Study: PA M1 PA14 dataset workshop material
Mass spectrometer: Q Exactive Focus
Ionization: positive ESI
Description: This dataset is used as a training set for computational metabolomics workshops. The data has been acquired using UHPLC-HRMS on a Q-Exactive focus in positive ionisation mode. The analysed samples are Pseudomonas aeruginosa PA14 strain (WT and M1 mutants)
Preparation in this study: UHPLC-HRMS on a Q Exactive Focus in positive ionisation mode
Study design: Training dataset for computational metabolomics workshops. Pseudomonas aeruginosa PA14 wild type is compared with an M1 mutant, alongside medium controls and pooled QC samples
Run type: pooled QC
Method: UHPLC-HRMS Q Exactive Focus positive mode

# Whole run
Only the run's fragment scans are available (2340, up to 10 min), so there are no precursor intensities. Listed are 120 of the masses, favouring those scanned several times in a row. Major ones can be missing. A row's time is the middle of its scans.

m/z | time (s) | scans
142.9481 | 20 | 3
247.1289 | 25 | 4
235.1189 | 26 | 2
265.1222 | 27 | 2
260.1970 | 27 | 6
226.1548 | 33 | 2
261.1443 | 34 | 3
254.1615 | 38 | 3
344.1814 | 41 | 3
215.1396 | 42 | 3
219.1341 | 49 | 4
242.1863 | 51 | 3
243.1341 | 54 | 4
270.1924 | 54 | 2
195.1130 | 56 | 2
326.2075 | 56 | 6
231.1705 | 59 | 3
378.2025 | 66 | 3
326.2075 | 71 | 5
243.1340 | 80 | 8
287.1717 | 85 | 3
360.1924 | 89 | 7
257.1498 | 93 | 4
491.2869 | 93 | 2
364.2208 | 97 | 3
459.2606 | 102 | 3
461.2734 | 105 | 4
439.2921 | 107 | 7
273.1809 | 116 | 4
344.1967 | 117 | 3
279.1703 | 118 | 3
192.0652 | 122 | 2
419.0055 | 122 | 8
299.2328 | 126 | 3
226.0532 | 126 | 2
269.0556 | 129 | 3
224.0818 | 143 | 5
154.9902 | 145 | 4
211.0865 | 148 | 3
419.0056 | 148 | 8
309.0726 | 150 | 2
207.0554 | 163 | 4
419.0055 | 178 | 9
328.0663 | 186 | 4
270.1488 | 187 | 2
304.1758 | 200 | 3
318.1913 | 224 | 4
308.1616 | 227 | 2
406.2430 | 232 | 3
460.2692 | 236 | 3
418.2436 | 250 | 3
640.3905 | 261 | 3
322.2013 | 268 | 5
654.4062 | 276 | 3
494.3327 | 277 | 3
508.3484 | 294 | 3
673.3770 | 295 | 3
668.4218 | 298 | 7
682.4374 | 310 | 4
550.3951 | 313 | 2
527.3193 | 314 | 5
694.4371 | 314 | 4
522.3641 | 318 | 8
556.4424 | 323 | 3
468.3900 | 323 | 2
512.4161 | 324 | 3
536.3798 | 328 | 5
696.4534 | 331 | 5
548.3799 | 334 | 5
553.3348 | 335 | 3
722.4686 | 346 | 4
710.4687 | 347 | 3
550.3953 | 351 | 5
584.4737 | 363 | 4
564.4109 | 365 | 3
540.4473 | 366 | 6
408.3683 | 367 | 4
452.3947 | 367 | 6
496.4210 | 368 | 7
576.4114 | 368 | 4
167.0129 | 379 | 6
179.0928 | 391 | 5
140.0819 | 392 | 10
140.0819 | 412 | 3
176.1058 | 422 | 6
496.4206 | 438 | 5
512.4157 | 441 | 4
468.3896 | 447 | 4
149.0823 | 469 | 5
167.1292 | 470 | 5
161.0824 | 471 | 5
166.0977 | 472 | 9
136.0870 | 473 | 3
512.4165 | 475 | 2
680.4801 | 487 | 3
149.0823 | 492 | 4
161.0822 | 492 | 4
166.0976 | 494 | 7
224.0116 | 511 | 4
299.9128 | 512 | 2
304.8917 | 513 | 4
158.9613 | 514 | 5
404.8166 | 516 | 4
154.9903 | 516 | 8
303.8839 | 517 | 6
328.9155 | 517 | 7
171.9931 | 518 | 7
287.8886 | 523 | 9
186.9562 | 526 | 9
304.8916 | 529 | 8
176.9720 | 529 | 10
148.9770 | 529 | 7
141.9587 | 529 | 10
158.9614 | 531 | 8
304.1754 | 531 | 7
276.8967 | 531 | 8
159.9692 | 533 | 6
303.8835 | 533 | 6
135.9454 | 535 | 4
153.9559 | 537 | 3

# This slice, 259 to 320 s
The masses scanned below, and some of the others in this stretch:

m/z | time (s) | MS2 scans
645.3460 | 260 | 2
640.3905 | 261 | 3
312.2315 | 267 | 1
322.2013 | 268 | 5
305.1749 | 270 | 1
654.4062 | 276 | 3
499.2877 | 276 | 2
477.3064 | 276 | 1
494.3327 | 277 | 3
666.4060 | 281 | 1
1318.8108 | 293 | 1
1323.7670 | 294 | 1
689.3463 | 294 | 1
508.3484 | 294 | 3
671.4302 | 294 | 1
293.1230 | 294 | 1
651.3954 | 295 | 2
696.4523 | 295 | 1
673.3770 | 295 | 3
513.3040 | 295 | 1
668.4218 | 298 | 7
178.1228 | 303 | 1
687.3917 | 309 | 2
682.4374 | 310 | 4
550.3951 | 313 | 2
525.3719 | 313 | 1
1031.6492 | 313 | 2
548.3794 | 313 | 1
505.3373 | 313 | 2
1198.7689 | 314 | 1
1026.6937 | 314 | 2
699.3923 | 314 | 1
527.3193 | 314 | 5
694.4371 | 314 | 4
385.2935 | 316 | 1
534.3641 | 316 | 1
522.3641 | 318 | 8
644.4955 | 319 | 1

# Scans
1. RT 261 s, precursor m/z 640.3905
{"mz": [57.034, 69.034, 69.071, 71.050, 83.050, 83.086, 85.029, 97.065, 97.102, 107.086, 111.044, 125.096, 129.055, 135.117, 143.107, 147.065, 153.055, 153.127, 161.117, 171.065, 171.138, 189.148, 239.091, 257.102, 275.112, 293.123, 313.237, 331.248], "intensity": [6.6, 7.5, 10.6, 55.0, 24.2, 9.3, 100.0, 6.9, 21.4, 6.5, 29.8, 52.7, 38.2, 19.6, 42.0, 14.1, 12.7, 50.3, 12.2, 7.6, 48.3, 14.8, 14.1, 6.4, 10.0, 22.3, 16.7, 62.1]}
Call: Ion C30H58NO13+, likely [M+NH4]+ of C30H54O13; structure open. Confidence 1.00.
Structure candidates for C30H54O13 [M+NH4]+, most likely first:
CCCCCCCC(CC(=O)OC(CCCCC)CC(=O)O)OC1OC(C)C(O)C(O)C1OC1OC(C)C(O)C(O)C1O 10%
CCCCCCCC(CC(=O)O)OC(=O)CC(CCCCC)OC1OC(C)C(O)C(O)C1OC1OC(C)C(O)C(O)C1O 6%
none of these 84%
Fragment ions:
m/z 57.034 C3H5O+
m/z 69.034 C4H5O+
m/z 69.071 C5H9+
m/z 71.050 C4H7O+
m/z 83.050 C5H7O+
m/z 83.086 C6H11+
m/z 85.029 C4H5O2+
m/z 97.065 C6H9O+
m/z 97.102 C7H13+
m/z 107.086 C8H11+
m/z 111.044 C6H7O2+
m/z 125.096 C8H13O+
m/z 129.055 C6H9O3+
m/z 135.117 C10H15+
m/z 143.107 C8H15O2+
m/z 147.065 C6H11O4+
m/z 153.055 C8H9O3+
m/z 153.127 C10H17O+
m/z 161.117 C8H17O3+
m/z 171.065 C8H11O4+
m/z 171.138 C10H19O2+
m/z 189.148 C10H21O3+
m/z 239.091 C12H15O5+
m/z 257.102 C12H17O6+
m/z 275.112 C12H19O7+
m/z 293.123 C12H21O8+
m/z 313.237 C18H33O4+
m/z 331.248 C18H35O5+

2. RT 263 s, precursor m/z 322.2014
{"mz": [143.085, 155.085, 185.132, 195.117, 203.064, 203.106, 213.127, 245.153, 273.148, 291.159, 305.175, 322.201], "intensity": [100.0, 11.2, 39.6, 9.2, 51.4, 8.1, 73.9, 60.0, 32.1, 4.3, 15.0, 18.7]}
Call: Composition C18H28NO4+; not identified further. Confidence 1.00.
Fragment ions:
m/z 143.085 C11H11+
m/z 155.085 C12H11+
m/z 185.132 C14H17+
m/z 195.117 C15H15+
m/z 213.127 C15H17O+
m/z 245.153 C16H21O2+ (loss of C2H7NO2)
m/z 273.148 C17H21O3+
m/z 291.159 C17H23O4+ (loss of CH5N)
m/z 305.175 C18H25O4+ (loss of NH3)
m/z 322.201 C18H28NO4+ (precursor)

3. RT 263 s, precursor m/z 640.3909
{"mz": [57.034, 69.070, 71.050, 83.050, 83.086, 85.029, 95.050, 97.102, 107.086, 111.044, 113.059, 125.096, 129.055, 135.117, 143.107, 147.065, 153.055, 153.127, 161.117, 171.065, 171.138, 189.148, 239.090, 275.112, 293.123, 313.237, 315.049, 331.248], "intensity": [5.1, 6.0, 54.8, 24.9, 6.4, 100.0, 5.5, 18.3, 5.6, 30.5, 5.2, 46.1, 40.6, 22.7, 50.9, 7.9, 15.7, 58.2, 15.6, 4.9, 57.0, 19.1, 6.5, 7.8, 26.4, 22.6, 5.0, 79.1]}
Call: Ion C30H58NO13+, likely [M+NH4]+ of C30H54O13; structure open. Confidence 1.00.
Structure candidates for C30H54O13 [M+NH4]+, most likely first:
CCCCCCCC(CC(=O)OC(CCCCC)CC(=O)O)OC1OC(C)C(O)C(O)C1OC1OC(C)C(O)C(O)C1O 10%
CCCCCCCC(CC(=O)O)OC(=O)CC(CCCCC)OC1OC(C)C(O)C(O)C1OC1OC(C)C(O)C(O)C1O 6%
none of these 84%
Fragment ions:
m/z 57.034 C3H5O+
m/z 69.070 C5H9+
m/z 71.050 C4H7O+
m/z 83.050 C5H7O+
m/z 83.086 C6H11+
m/z 85.029 C4H5O2+
m/z 95.050 C6H7O+
m/z 97.102 C7H13+
m/z 107.086 C8H11+
m/z 111.044 C6H7O2+
m/z 113.059 C6H9O2+
m/z 125.096 C8H13O+
m/z 129.055 C6H9O3+
m/z 135.117 C10H15+
m/z 143.107 C8H15O2+
m/z 147.065 C6H11O4+
m/z 153.055 C8H9O3+
m/z 153.127 C10H17O+
m/z 161.117 C8H17O3+
m/z 171.065 C8H11O4+
m/z 171.138 C10H19O2+
m/z 189.148 C10H21O3+
m/z 275.112 C12H19O7+
m/z 293.123 C12H21O8+
m/z 331.248 C18H35O5+

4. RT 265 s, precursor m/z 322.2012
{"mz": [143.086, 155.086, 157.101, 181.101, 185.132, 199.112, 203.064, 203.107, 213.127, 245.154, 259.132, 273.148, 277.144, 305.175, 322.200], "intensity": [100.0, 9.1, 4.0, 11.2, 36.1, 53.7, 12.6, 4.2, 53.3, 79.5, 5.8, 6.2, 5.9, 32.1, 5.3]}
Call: Ion C18H28NO4+, likely [M+NH4]+ of C18H24O4; structure open. Confidence 0.96.
Fragment ions:
m/z 143.086 C11H11+
m/z 155.086 C12H11+
m/z 157.101 C12H13+
m/z 185.132 C14H17+
m/z 203.107 C13H15O2+
m/z 213.127 C15H17O+
m/z 245.154 C16H21O2+ (loss of C2H7NO2)
m/z 273.148 C17H21O3+
m/z 277.144 C16H21O4+ (loss of C2H7N)
m/z 305.175 C18H25O4+ (loss of NH3)
m/z 322.200 C18H28NO4+ (precursor)

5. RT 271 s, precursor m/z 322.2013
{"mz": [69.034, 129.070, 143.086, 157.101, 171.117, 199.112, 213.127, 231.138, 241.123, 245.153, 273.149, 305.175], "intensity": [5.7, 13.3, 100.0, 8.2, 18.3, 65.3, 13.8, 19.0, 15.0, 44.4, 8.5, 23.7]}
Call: Ion C18H28NO4+, likely [M+NH4]+ of C18H24O4; structure open. Confidence 0.82.
Structure candidates for C18H24O4 [M+NH4]+, most likely first:
CCC1(CC)c2ccccc2CC(C(=O)OC)C1C(=O)OC 6%
COC(=O)C1Cc2ccccc2C(C)(C(C)C)C1C(=O)OC 5%
COC(=O)CCCC1(CC(=O)OC)CCc2ccccc2C1 3%
none of these 86%
Fragment ions:
m/z 69.034 C4H5O+
m/z 129.070 C10H9+
m/z 143.086 C11H11+
m/z 157.101 C12H13+
m/z 171.117 C13H15+
m/z 213.127 C15H17O+
m/z 231.138 C15H19O2+ (loss of C3H9NO2)
m/z 241.123 C16H17O2+
m/z 245.153 C16H21O2+ (loss of C2H7NO2)
m/z 273.149 C17H21O3+
m/z 305.175 C18H25O4+ (loss of NH3)

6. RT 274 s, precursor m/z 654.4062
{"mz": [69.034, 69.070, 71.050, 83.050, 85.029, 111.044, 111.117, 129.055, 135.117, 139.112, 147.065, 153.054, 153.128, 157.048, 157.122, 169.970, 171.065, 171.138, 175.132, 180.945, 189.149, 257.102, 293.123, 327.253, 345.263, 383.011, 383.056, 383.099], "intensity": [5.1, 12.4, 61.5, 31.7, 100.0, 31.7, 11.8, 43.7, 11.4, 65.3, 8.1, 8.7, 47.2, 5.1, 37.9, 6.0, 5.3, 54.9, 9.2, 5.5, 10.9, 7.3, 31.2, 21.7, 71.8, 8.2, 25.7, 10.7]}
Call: Ion C31H60NO13+, likely [M+NH4]+ of C31H56O13; structure open. Confidence 0.98. Class: Fatty Acyls.
Fragment ions:
m/z 69.034 C4H5O+
m/z 69.070 C5H9+
m/z 71.050 C4H7O+
m/z 83.050 C5H7O+
m/z 85.029 C4H5O2+
m/z 111.044 C6H7O2+
m/z 111.117 C8H15+
m/z 129.055 C6H9O3+
m/z 135.117 C10H15+
m/z 139.112 C9H15O+
m/z 147.065 C6H11O4+
m/z 153.054 C8H9O3+
m/z 153.128 C10H17O+
m/z 157.122 C9H17O2+
m/z 171.065 C8H11O4+
m/z 171.138 C10H19O2+
m/z 189.149 C10H21O3+
m/z 257.102 C12H17O6+
m/z 293.123 C12H21O8+
m/z 327.253 C19H35O4+

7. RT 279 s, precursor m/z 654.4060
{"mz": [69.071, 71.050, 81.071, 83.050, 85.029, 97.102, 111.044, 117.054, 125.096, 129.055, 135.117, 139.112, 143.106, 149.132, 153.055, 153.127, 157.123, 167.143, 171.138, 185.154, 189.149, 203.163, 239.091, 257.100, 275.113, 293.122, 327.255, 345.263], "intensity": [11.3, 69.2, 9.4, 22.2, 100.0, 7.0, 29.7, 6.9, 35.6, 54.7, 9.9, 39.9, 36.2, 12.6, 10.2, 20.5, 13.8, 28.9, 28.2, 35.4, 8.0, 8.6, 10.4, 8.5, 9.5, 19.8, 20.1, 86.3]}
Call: Ion C31H60NO13+, likely [M+NH4]+ of C31H56O13; structure open. Confidence 0.97. Class: Fatty Acyls.
Fragment ions:
m/z 69.071 C5H9+
m/z 71.050 C4H7O+
m/z 81.071 C6H9+
m/z 83.050 C5H7O+
m/z 85.029 C4H5O2+
m/z 97.102 C7H13+
m/z 111.044 C6H7O2+
m/z 117.054 C5H9O3+
m/z 125.096 C8H13O+
m/z 129.055 C6H9O3+
m/z 135.117 C10H15+
m/z 139.112 C9H15O+
m/z 143.106 C8H15O2+
m/z 149.132 C11H17+
m/z 153.055 C8H9O3+
m/z 153.127 C10H17O+
m/z 157.123 C9H17O2+
m/z 167.143 C11H19O+
m/z 171.138 C10H19O2+
m/z 185.154 C11H21O2+
m/z 189.149 C10H21O3+
m/z 275.113 C12H19O7+
m/z 327.255 C19H35O4+

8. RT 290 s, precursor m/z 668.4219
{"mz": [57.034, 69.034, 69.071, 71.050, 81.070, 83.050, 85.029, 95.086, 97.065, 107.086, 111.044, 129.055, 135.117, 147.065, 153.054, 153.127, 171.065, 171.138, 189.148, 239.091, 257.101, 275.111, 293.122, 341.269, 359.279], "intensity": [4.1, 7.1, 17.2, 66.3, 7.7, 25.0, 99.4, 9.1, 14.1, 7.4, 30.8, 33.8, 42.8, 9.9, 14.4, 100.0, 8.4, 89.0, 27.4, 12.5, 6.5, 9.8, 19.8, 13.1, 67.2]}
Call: Ion C32H62NO13+, likely [M+NH4]+ of C32H58O13; structure open. Confidence 1.00.
Structure candidates for C32H58O13 [M+NH4]+, most likely first:
Rha-Rha-C10-C10, CCCCCCCC(CC(=O)O)OC(=O)CC(CCCCCCC)OC1OC(C)C(O)C(O)C1OC1OC(C)C(O)C(O)C1O 33%
CCCCCCCC(CC(=O)O)OC(=O)CC(CCCCCCC)OC1OC(C)C(O)C(OC2OC(C)C(O)C(O)C2O)C1O 6%
none of these 61%
Fragment ions:
m/z 57.034 C3H5O+
m/z 69.034 C4H5O+
m/z 69.071 C5H9+
m/z 71.050 C4H7O+
m/z 81.070 C6H9+
m/z 83.050 C5H7O+
m/z 85.029 C4H5O2+
m/z 95.086 C7H11+
m/z 97.065 C6H9O+
m/z 107.086 C8H11+
m/z 111.044 C6H7O2+
m/z 129.055 C6H9O3+
m/z 135.117 C10H15+
m/z 147.065 C6H11O4+
m/z 153.054 C8H9O3+
m/z 153.127 C10H17O+
m/z 171.065 C8H11O4+
m/z 171.138 C10H19O2+
m/z 189.148 C10H21O3+
m/z 239.091 C12H15O5+
m/z 341.269 C20H37O4+
m/z 359.279 C20H39O5+

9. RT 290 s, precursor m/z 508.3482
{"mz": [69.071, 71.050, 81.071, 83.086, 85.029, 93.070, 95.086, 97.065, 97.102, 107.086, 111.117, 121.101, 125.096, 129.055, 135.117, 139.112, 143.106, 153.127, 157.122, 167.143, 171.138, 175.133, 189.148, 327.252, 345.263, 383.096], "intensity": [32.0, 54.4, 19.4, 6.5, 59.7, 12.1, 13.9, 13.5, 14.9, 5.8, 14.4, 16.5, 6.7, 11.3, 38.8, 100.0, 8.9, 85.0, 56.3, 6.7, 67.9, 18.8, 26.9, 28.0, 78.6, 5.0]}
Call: Ion C25H50NO9+, likely [M+NH4]+ of C25H46O9; structure open. Confidence 1.00. Class: Fatty Acyls.
Structure candidates for C25H46O9 [M+NH4]+, most likely first:
CCCCCCCC(CC(=O)O)OC(=O)CC(CCCCCC)OC1OC(C)C(O)C(O)C1O 13%
CCCCCCCC(CC(=O)OC(CCCCCC)CC(=O)O)OC1OC(C)C(O)C(O)C1O (in silico) 5%
none of these 82%
Fragment ions:
m/z 69.071 C5H9+
m/z 71.050 C4H7O+
m/z 81.071 C6H9+
m/z 83.086 C6H11+
m/z 85.029 C4H5O2+
m/z 93.070 C7H9+
m/z 95.086 C7H11+
m/z 97.065 C6H9O+
m/z 97.102 C7H13+
m/z 107.086 C8H11+
m/z 111.117 C8H15+
m/z 121.101 C9H13+
m/z 125.096 C8H13O+
m/z 129.055 C6H9O3+
m/z 135.117 C10H15+
m/z 139.112 C9H15O+
m/z 143.106 C8H15O2+
m/z 153.127 C10H17O+
m/z 157.122 C9H17O2+
m/z 167.143 C11H19O+
m/z 171.138 C10H19O2+
m/z 175.133 C9H19O3+
m/z 189.148 C10H21O3+
m/z 345.263 C19H37O5+

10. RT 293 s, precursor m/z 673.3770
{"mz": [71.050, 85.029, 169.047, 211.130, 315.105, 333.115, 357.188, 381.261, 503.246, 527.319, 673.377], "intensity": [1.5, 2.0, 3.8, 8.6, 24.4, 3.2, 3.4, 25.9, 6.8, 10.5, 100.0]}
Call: Comes out with scan 8, and the two masses fit one molecule, C32H58O13, as [M+NH4]+ there and [M+Na]+ here. Tentatively Rha-Rha-C10-C10, CCCCCCCC(CC(=O)O)OC(=O)CC(CCCCCCC)OC1OC(C)C(O)C(O)C1OC1OC(C)C(O)C(O)C1O or a related isomer (C32H58O13, [M+Na]+). Confidence 0.66. Class: Fatty Acyls.
Fragment ions:
m/z 71.050 C4H7O+
m/z 85.029 C4H5O2+
m/z 169.047 C6H10NaO4+
m/z 211.130 C10H20NaO3+
m/z 315.105 C12H20NaO8+
m/z 333.115 C12H22NaO9+
m/z 357.188 C16H30NaO7+
m/z 381.261 C20H38NaO5+
m/z 503.246 C22H40NaO11+
m/z 527.319 C26H48NaO9+
m/z 673.377 C32H58NaO13+ (precursor)

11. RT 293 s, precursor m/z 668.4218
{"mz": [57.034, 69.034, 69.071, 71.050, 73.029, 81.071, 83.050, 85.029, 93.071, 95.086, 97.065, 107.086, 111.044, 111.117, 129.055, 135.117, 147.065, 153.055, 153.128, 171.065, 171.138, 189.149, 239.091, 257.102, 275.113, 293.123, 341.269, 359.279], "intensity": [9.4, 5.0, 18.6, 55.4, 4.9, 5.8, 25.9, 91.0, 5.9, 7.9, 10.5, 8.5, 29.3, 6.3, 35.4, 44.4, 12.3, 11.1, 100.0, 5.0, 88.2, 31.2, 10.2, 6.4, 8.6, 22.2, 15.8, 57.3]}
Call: Comes out with scan 10, and the two masses fit one molecule, C32H58O13, as [M+Na]+ there and [M+NH4]+ here. So this ion is probably C32H62NO13+.
Structure candidates for C32H58O13 [M+NH4]+, most likely first:
Rha-Rha-C10-C10, CCCCCCCC(CC(=O)O)OC(=O)CC(CCCCCCC)OC1OC(C)C(O)C(O)C1OC1OC(C)C(O)C(O)C1O 33%
CCCCCCCC(CC(=O)O)OC(=O)CC(CCCCCCC)OC1OC(C)C(O)C(OC2OC(C)C(O)C(O)C2O)C1O 6%
none of these 61%
Fragment ions:
m/z 57.034 C3H5O+
m/z 69.034 C4H5O+
m/z 69.071 C5H9+
m/z 71.050 C4H7O+
m/z 73.029 C3H5O2+
m/z 81.071 C6H9+
m/z 83.050 C5H7O+
m/z 85.029 C4H5O2+
m/z 93.071 C7H9+
m/z 95.086 C7H11+
m/z 97.065 C6H9O+
m/z 107.086 C8H11+
m/z 111.044 C6H7O2+
m/z 111.117 C8H15+
m/z 129.055 C6H9O3+
m/z 135.117 C10H15+
m/z 147.065 C6H11O4+
m/z 153.055 C8H9O3+
m/z 153.128 C10H17O+
m/z 171.065 C8H11O4+
m/z 171.138 C10H19O2+
m/z 189.149 C10H21O3+
m/z 239.091 C12H15O5+
m/z 257.102 C12H17O6+
m/z 275.113 C12H19O7+
m/z 293.123 C12H21O8+
m/z 341.269 C20H37O4+
m/z 359.279 C20H39O5+

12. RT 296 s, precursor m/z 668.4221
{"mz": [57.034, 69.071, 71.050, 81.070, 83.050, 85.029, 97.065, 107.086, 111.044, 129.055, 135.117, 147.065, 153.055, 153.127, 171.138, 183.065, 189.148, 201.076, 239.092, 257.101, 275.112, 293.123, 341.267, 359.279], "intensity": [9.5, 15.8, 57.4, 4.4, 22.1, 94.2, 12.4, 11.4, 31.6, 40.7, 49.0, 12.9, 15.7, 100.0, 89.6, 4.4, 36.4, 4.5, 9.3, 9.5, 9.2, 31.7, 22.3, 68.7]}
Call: Comes out with scan 10, and together they fit one molecule, C32H58O13, as [M+Na]+ there and [M+NH4]+ here. That would make the ion C32H62NO13+.
Structure candidates for C32H58O13 [M+NH4]+, most likely first:
Rha-Rha-C10-C10, CCCCCCCC(CC(=O)O)OC(=O)CC(CCCCCCC)OC1OC(C)C(O)C(O)C1OC1OC(C)C(O)C(O)C1O 33%
CCCCCCCC(CC(=O)O)OC(=O)CC(CCCCCCC)OC1OC(C)C(O)C(OC2OC(C)C(O)C(O)C2O)C1O 6%
none of these 61%
Fragment ions:
m/z 57.034 C3H5O+
m/z 69.071 C5H9+
m/z 71.050 C4H7O+
m/z 81.070 C6H9+
m/z 83.050 C5H7O+
m/z 85.029 C4H5O2+
m/z 97.065 C6H9O+
m/z 107.086 C8H11+
m/z 111.044 C6H7O2+
m/z 129.055 C6H9O3+
m/z 135.117 C10H15+
m/z 147.065 C6H11O4+
m/z 153.055 C8H9O3+
m/z 153.127 C10H17O+
m/z 171.138 C10H19O2+
m/z 183.065 C9H11O4+
m/z 189.148 C10H21O3+
m/z 201.076 C9H13O5+
m/z 239.092 C12H15O5+
m/z 275.112 C12H19O7+
m/z 293.123 C12H21O8+
m/z 359.279 C20H39O5+

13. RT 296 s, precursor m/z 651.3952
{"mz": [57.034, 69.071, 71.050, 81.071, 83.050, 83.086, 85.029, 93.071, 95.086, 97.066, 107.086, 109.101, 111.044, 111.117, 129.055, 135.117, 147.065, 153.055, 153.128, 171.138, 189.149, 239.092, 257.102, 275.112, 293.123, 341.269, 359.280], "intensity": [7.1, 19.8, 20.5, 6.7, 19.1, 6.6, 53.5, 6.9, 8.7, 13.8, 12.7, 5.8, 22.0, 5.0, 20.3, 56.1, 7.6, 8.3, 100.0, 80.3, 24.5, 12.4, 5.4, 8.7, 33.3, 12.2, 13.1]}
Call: Appears at about the same time as scan 10, and the two masses fit one molecule, C32H58O13, as [M+Na]+ there and [M+H]+ here. That would make the ion C32H59O13+.
Structure candidates for C32H58O13 [M+H]+, most likely first:
Rha-Rha-C10-C10, CCCCCCCC(CC(=O)O)OC(=O)CC(CCCCCCC)OC1OC(C)C(O)C(O)C1OC1OC(C)C(O)C(O)C1O 20%
CCCCCCCC(CC(=O)O)OC(=O)CC(CCCCCCC)OC1OC(C)C(O)C(OC2OC(C)C(O)C(O)C2O)C1O 5%
none of these 75%
Fragment ions:
m/z 57.034 C3H5O+
m/z 69.071 C5H9+
m/z 71.050 C4H7O+
m/z 81.071 C6H9+
m/z 83.050 C5H7O+
m/z 83.086 C6H11+
m/z 85.029 C4H5O2+
m/z 93.071 C7H9+
m/z 95.086 C7H11+
m/z 97.066 C6H9O+
m/z 107.086 C8H11+
m/z 109.101 C8H13+
m/z 111.044 C6H7O2+
m/z 111.117 C8H15+
m/z 129.055 C6H9O3+
m/z 135.117 C10H15+
m/z 147.065 C6H11O4+
m/z 153.055 C8H9O3+
m/z 153.128 C10H17O+
m/z 171.138 C10H19O2+
m/z 189.149 C10H21O3+
m/z 239.092 C12H15O5+
m/z 257.102 C12H17O6+
m/z 293.123 C12H21O8+
m/z 341.269 C20H37O4+
m/z 359.280 C20H39O5+

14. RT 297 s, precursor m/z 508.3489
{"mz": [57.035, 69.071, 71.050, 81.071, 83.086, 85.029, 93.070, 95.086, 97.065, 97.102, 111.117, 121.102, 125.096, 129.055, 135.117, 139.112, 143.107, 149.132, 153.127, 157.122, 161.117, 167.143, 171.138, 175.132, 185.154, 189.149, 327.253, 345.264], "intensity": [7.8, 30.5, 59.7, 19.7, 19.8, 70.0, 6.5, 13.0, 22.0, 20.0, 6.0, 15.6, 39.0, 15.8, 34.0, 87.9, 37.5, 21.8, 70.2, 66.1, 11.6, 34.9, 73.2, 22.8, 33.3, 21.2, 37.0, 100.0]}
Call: Ion C25H50NO9+, likely [M+NH4]+ of C25H46O9; structure open. Confidence 1.00. Class: Fatty Acyls.
Structure candidates for C25H46O9 [M+NH4]+, most likely first:
CCCCCCCC(CC(=O)O)OC(=O)CC(CCCCCC)OC1OC(C)C(O)C(O)C1O 13%
CCCCCCCC(CC(=O)OC(CCCCCC)CC(=O)O)OC1OC(C)C(O)C(O)C1O (in silico) 5%
none of these 82%
Fragment ions:
m/z 69.071 C5H9+
m/z 71.050 C4H7O+
m/z 81.071 C6H9+
m/z 83.086 C6H11+
m/z 85.029 C4H5O2+
m/z 93.070 C7H9+
m/z 95.086 C7H11+
m/z 97.065 C6H9O+
m/z 97.102 C7H13+
m/z 111.117 C8H15+
m/z 121.102 C9H13+
m/z 125.096 C8H13O+
m/z 129.055 C6H9O3+
m/z 135.117 C10H15+
m/z 139.112 C9H15O+
m/z 143.107 C8H15O2+
m/z 149.132 C11H17+
m/z 153.127 C10H17O+
m/z 157.122 C9H17O2+
m/z 161.117 C8H17O3+
m/z 167.143 C11H19O+
m/z 171.138 C10H19O2+
m/z 175.132 C9H19O3+
m/z 185.154 C11H21O2+
m/z 189.149 C10H21O3+
m/z 327.253 C19H35O4+
m/z 345.264 C19H37O5+

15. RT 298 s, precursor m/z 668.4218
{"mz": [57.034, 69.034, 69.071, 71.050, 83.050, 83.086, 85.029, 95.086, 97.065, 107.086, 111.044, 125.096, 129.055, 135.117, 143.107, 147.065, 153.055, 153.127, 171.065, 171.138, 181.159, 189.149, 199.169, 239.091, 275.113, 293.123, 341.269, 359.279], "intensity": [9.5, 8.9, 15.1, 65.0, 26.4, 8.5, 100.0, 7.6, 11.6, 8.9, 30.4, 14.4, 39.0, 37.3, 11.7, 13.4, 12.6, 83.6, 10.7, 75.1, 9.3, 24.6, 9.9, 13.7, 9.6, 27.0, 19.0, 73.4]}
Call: Appears at about the same time as scan 10, and together they fit one molecule, C32H58O13, as [M+Na]+ there and [M+NH4]+ here. So this ion is probably C32H62NO13+.
Structure candidates for C32H58O13 [M+NH4]+, most likely first:
Rha-Rha-C10-C10, CCCCCCCC(CC(=O)O)OC(=O)CC(CCCCCCC)OC1OC(C)C(O)C(O)C1OC1OC(C)C(O)C(O)C1O 33%
CCCCCCCC(CC(=O)O)OC(=O)CC(CCCCCCC)OC1OC(C)C(O)C(OC2OC(C)C(O)C(O)C2O)C1O 6%
none of these 61%
Fragment ions:
m/z 57.034 C3H5O+
m/z 69.034 C4H5O+
m/z 69.071 C5H9+
m/z 71.050 C4H7O+
m/z 83.050 C5H7O+
m/z 83.086 C6H11+
m/z 85.029 C4H5O2+
m/z 95.086 C7H11+
m/z 97.065 C6H9O+
m/z 107.086 C8H11+
m/z 111.044 C6H7O2+
m/z 125.096 C8H13O+
m/z 129.055 C6H9O3+
m/z 135.117 C10H15+
m/z 143.107 C8H15O2+
m/z 147.065 C6H11O4+
m/z 153.055 C8H9O3+
m/z 153.127 C10H17O+
m/z 171.065 C8H11O4+
m/z 171.138 C10H19O2+
m/z 181.159 C12H21O+
m/z 189.149 C10H21O3+
m/z 239.091 C12H15O5+
m/z 275.113 C12H19O7+
m/z 293.123 C12H21O8+
m/z 341.269 C20H37O4+
m/z 359.279 C20H39O5+

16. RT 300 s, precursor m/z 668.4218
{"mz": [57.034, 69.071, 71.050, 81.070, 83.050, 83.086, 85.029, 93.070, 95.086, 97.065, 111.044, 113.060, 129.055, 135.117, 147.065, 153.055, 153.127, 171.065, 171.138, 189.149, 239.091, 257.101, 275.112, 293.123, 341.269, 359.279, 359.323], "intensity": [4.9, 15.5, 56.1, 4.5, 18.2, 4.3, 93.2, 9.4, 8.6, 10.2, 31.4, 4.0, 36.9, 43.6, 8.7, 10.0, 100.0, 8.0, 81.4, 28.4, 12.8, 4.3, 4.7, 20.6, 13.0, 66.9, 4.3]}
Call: Elutes with scan 10, and the two masses fit one molecule, C32H58O13, as [M+Na]+ there and [M+NH4]+ here. So this ion is probably C32H62NO13+.
Structure candidates for C32H58O13 [M+NH4]+, most likely first:
Rha-Rha-C10-C10, CCCCCCCC(CC(=O)O)OC(=O)CC(CCCCCCC)OC1OC(C)C(O)C(O)C1OC1OC(C)C(O)C(O)C1O 33%
CCCCCCCC(CC(=O)O)OC(=O)CC(CCCCCCC)OC1OC(C)C(O)C(OC2OC(C)C(O)C(O)C2O)C1O 6%
none of these 61%
Fragment ions:
m/z 57.034 C3H5O+
m/z 69.071 C5H9+
m/z 71.050 C4H7O+
m/z 81.070 C6H9+
m/z 83.050 C5H7O+
m/z 83.086 C6H11+
m/z 85.029 C4H5O2+
m/z 93.070 C7H9+
m/z 95.086 C7H11+
m/z 97.065 C6H9O+
m/z 111.044 C6H7O2+
m/z 113.060 C6H9O2+
m/z 129.055 C6H9O3+
m/z 135.117 C10H15+
m/z 147.065 C6H11O4+
m/z 153.055 C8H9O3+
m/z 153.127 C10H17O+
m/z 171.065 C8H11O4+
m/z 171.138 C10H19O2+
m/z 189.149 C10H21O3+
m/z 239.091 C12H15O5+
m/z 275.112 C12H19O7+
m/z 293.123 C12H21O8+
m/z 341.269 C20H37O4+
m/z 359.279 C20H39O5+

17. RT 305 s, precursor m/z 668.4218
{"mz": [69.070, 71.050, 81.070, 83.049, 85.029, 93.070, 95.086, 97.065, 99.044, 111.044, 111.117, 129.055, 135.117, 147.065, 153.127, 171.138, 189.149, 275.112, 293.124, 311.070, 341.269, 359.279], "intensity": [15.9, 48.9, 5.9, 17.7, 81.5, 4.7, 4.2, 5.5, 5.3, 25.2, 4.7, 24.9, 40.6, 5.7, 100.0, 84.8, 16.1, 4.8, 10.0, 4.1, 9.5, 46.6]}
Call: This mass peaks at the same time as that of scan 10, and together they fit one molecule, C32H58O13, as [M+Na]+ there and [M+NH4]+ here. So this ion is probably C32H62NO13+.
Structure candidates for C32H58O13 [M+NH4]+, most likely first:
Rha-Rha-C10-C10, CCCCCCCC(CC(=O)O)OC(=O)CC(CCCCCCC)OC1OC(C)C(O)C(O)C1OC1OC(C)C(O)C(O)C1O 33%
CCCCCCCC(CC(=O)O)OC(=O)CC(CCCCCCC)OC1OC(C)C(O)C(OC2OC(C)C(O)C(O)C2O)C1O 6%
none of these 61%
Fragment ions:
m/z 69.070 C5H9+
m/z 71.050 C4H7O+
m/z 81.070 C6H9+
m/z 83.049 C5H7O+
m/z 85.029 C4H5O2+
m/z 93.070 C7H9+
m/z 95.086 C7H11+
m/z 97.065 C6H9O+
m/z 99.044 C5H7O2+
m/z 111.044 C6H7O2+
m/z 111.117 C8H15+
m/z 129.055 C6H9O3+
m/z 135.117 C10H15+
m/z 147.065 C6H11O4+
m/z 153.127 C10H17O+
m/z 171.138 C10H19O2+
m/z 189.149 C10H21O3+
m/z 275.112 C12H19O7+
m/z 293.124 C12H21O8+
m/z 341.269 C20H37O4+
m/z 359.279 C20H39O5+

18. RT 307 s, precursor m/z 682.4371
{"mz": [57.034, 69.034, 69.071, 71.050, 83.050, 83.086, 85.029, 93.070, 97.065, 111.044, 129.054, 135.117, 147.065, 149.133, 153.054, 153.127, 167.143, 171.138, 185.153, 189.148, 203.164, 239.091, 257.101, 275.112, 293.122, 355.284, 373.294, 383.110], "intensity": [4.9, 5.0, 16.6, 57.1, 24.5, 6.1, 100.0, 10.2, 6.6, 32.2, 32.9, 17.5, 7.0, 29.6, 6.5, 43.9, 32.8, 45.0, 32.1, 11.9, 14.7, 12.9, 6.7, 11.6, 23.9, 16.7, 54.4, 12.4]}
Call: Ion C33H64NO13+, likely [M+NH4]+ of C33H60O13; structure open. Confidence 1.00.
Fragment ions:
m/z 57.034 C3H5O+
m/z 69.034 C4H5O+
m/z 69.071 C5H9+
m/z 71.050 C4H7O+
m/z 83.050 C5H7O+
m/z 83.086 C6H11+
m/z 85.029 C4H5O2+
m/z 93.070 C7H9+
m/z 97.065 C6H9O+
m/z 111.044 C6H7O2+
m/z 129.054 C6H9O3+
m/z 135.117 C10H15+
m/z 147.065 C6H11O4+
m/z 149.133 C11H17+
m/z 153.054 C8H9O3+
m/z 153.127 C10H17O+
m/z 167.143 C11H19O+
m/z 171.138 C10H19O2+
m/z 185.153 C11H21O2+
m/z 203.164 C11H23O3+
m/z 239.091 C12H15O5+
m/z 275.112 C12H19O7+
m/z 355.284 C21H39O4+

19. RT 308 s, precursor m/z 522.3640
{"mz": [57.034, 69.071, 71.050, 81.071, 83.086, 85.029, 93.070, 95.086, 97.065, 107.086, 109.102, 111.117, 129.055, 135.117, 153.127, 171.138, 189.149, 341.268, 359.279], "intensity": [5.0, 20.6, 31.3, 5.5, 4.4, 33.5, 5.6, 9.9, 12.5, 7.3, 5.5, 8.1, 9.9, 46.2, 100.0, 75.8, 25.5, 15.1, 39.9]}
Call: [M+NH4]+ of C26H48O9: Rha-C10-C10, CCCCCCCC(CC(=O)O)OC(=O)CC(CCCCCCC)OC1OC(C)C(O)C(O)C1O, or an isomer much like it. Confidence 0.94. Class: Fatty Acyls.
Structure candidates for C26H48O9 [M+NH4]+, most likely first:
Rha-C10-C10, CCCCCCCC(CC(=O)O)OC(=O)CC(CCCCCCC)OC1OC(C)C(O)C(O)C1O 48%
CCCCCCCCCCCC(CC(=O)OC(CCC)CC(=O)O)OC1OC(C)C(O)C(O)C1O 7%
none of these 45%
Fragment ions:
m/z 57.034 C3H5O+
m/z 69.071 C5H9+
m/z 71.050 C4H7O+
m/z 81.071 C6H9+
m/z 83.086 C6H11+
m/z 85.029 C4H5O2+
m/z 93.070 C7H9+
m/z 95.086 C7H11+
m/z 97.065 C6H9O+
m/z 107.086 C8H11+
m/z 109.102 C8H13+
m/z 111.117 C8H15+
m/z 129.055 C6H9O3+
m/z 135.117 C10H15+
m/z 153.127 C10H17O+
m/z 171.138 C10H19O2+
m/z 189.149 C10H21O3+
m/z 341.268 C20H37O4+
m/z 359.279 C20H39O5+

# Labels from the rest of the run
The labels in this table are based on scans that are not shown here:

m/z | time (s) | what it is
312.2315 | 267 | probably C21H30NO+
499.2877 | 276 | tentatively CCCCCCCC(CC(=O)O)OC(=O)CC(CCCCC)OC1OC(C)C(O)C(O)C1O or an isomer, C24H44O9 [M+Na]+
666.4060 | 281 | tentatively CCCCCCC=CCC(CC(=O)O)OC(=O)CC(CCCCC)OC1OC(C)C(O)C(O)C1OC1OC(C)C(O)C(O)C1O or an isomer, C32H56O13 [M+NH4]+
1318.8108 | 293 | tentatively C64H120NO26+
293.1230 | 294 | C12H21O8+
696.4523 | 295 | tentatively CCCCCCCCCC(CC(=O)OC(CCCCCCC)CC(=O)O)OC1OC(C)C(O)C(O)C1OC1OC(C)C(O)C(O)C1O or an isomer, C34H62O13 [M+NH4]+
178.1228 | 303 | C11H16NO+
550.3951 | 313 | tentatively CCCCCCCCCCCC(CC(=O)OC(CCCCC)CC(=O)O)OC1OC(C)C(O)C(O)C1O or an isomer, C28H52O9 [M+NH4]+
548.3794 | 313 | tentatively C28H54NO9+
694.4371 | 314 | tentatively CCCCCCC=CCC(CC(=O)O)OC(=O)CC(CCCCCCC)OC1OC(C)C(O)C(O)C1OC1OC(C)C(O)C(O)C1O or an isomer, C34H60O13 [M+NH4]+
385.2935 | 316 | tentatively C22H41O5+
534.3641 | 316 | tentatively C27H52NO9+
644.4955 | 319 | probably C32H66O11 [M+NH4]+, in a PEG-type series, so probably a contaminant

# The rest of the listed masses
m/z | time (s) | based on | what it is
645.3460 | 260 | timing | probably [M+Na]+ of the molecule that gives 640.3905 (C30H54O13)
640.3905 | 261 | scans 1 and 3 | probably C30H54O13 [M+NH4]+
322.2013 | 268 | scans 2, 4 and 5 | probably C18H24O4 [M+NH4]+
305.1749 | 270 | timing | probably [M+H]+ of the molecule that gives 322.2013 (C18H24O4)
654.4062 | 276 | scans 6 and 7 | probably C31H56O13 [M+NH4]+
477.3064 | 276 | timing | probably [M+H]+ of the molecule that gives 499.2877 (C24H44O9)
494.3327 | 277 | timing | probably [M+NH4]+ of the molecule that gives 499.2877 (C24H44O9)
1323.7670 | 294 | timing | probably [2M+Na]+ of the molecule that gives 673.3770 (tentatively Rha-Rha-C10-C10 or an isomer)
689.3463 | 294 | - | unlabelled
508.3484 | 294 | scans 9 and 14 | probably C25H46O9 [M+NH4]+
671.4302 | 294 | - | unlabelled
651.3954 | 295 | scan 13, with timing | probably [M+H]+ of the molecule that gives 673.3770 (tentatively Rha-Rha-C10-C10 or an isomer)
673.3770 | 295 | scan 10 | tentatively Rha-Rha-C10-C10 or an isomer, C32H58O13 [M+Na]+
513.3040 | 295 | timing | probably [M+Na]+ of the molecule that gives 508.3484 (C25H46O9)
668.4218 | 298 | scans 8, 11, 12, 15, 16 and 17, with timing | probably [M+NH4]+ of the molecule that gives 673.3770 (tentatively Rha-Rha-C10-C10 or an isomer)
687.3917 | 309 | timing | probably [M+Na]+ of the molecule that gives 682.4374 (C33H60O13)
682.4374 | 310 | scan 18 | probably C33H60O13 [M+NH4]+
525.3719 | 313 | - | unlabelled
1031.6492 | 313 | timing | probably [2M+Na]+ of the molecule that gives 522.3641 (Rha-C10-C10 or an isomer)
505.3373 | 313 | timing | probably [M+H]+ of the molecule that gives 522.3641 (Rha-C10-C10 or an isomer)
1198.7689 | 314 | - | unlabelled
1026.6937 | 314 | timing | probably [2M+NH4]+ of the molecule that gives 522.3641 (Rha-C10-C10 or an isomer)
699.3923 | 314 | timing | probably [M+Na]+ of the molecule that gives 694.4371 (C34H60O13)
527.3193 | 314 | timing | probably [M+Na]+ of the molecule that gives 522.3641 (Rha-C10-C10 or an isomer)
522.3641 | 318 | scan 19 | Rha-C10-C10 or an isomer, C26H48O9 [M+NH4]+

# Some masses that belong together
- At 261 s, 2 masses probably come from one molecule, C30H54O13: 640.3905 [M+NH4]+ and 645.3460 [M+Na]+.
- At 268 s, 2 masses probably come from one molecule, C18H24O4: 322.2013 [M+NH4]+ and 305.1749 [M+H]+.
- At 276 s, 3 masses probably come from one molecule, tentatively CCCCCCCC(CC(=O)O)OC(=O)CC(CCCCC)OC1OC(C)C(O)C(O)C1O or an isomer (C24H44O9): 499.2877 [M+Na]+, 477.3064 [M+H]+ and 494.3327 [M+NH4]+.
- At 294 s, 2 masses probably come from one molecule, C25H46O9: 508.3484 [M+NH4]+ and 513.3040 [M+Na]+.
- At 295 s, 4 masses probably come from one molecule, tentatively Rha-Rha-C10-C10 or an isomer (C32H58O13): 673.3770 [M+Na]+, 651.3954 [M+H]+, 668.4218 [M+NH4]+ and 1323.7670 [2M+Na]+.
- At 310 s, 2 masses probably come from one molecule, C33H60O13: 682.4374 [M+NH4]+ and 687.3917 [M+Na]+.
- At 314 s, 2 masses probably come from one molecule, tentatively CCCCCCC=CCC(CC(=O)O)OC(=O)CC(CCCCCCC)OC1OC(C)C(O)C(O)C1OC1OC(C)C(O)C(O)C1O or an isomer (C34H60O13): 694.4371 [M+NH4]+ and 699.3923 [M+Na]+.
- At 318 s, 5 masses probably come from one molecule, Rha-C10-C10 or an isomer (C26H48O9): 522.3641 [M+NH4]+, 505.3373 [M+H]+, 527.3193 [M+Na]+, 1031.6492 [2M+Na]+ and 1026.6937 [2M+NH4]+.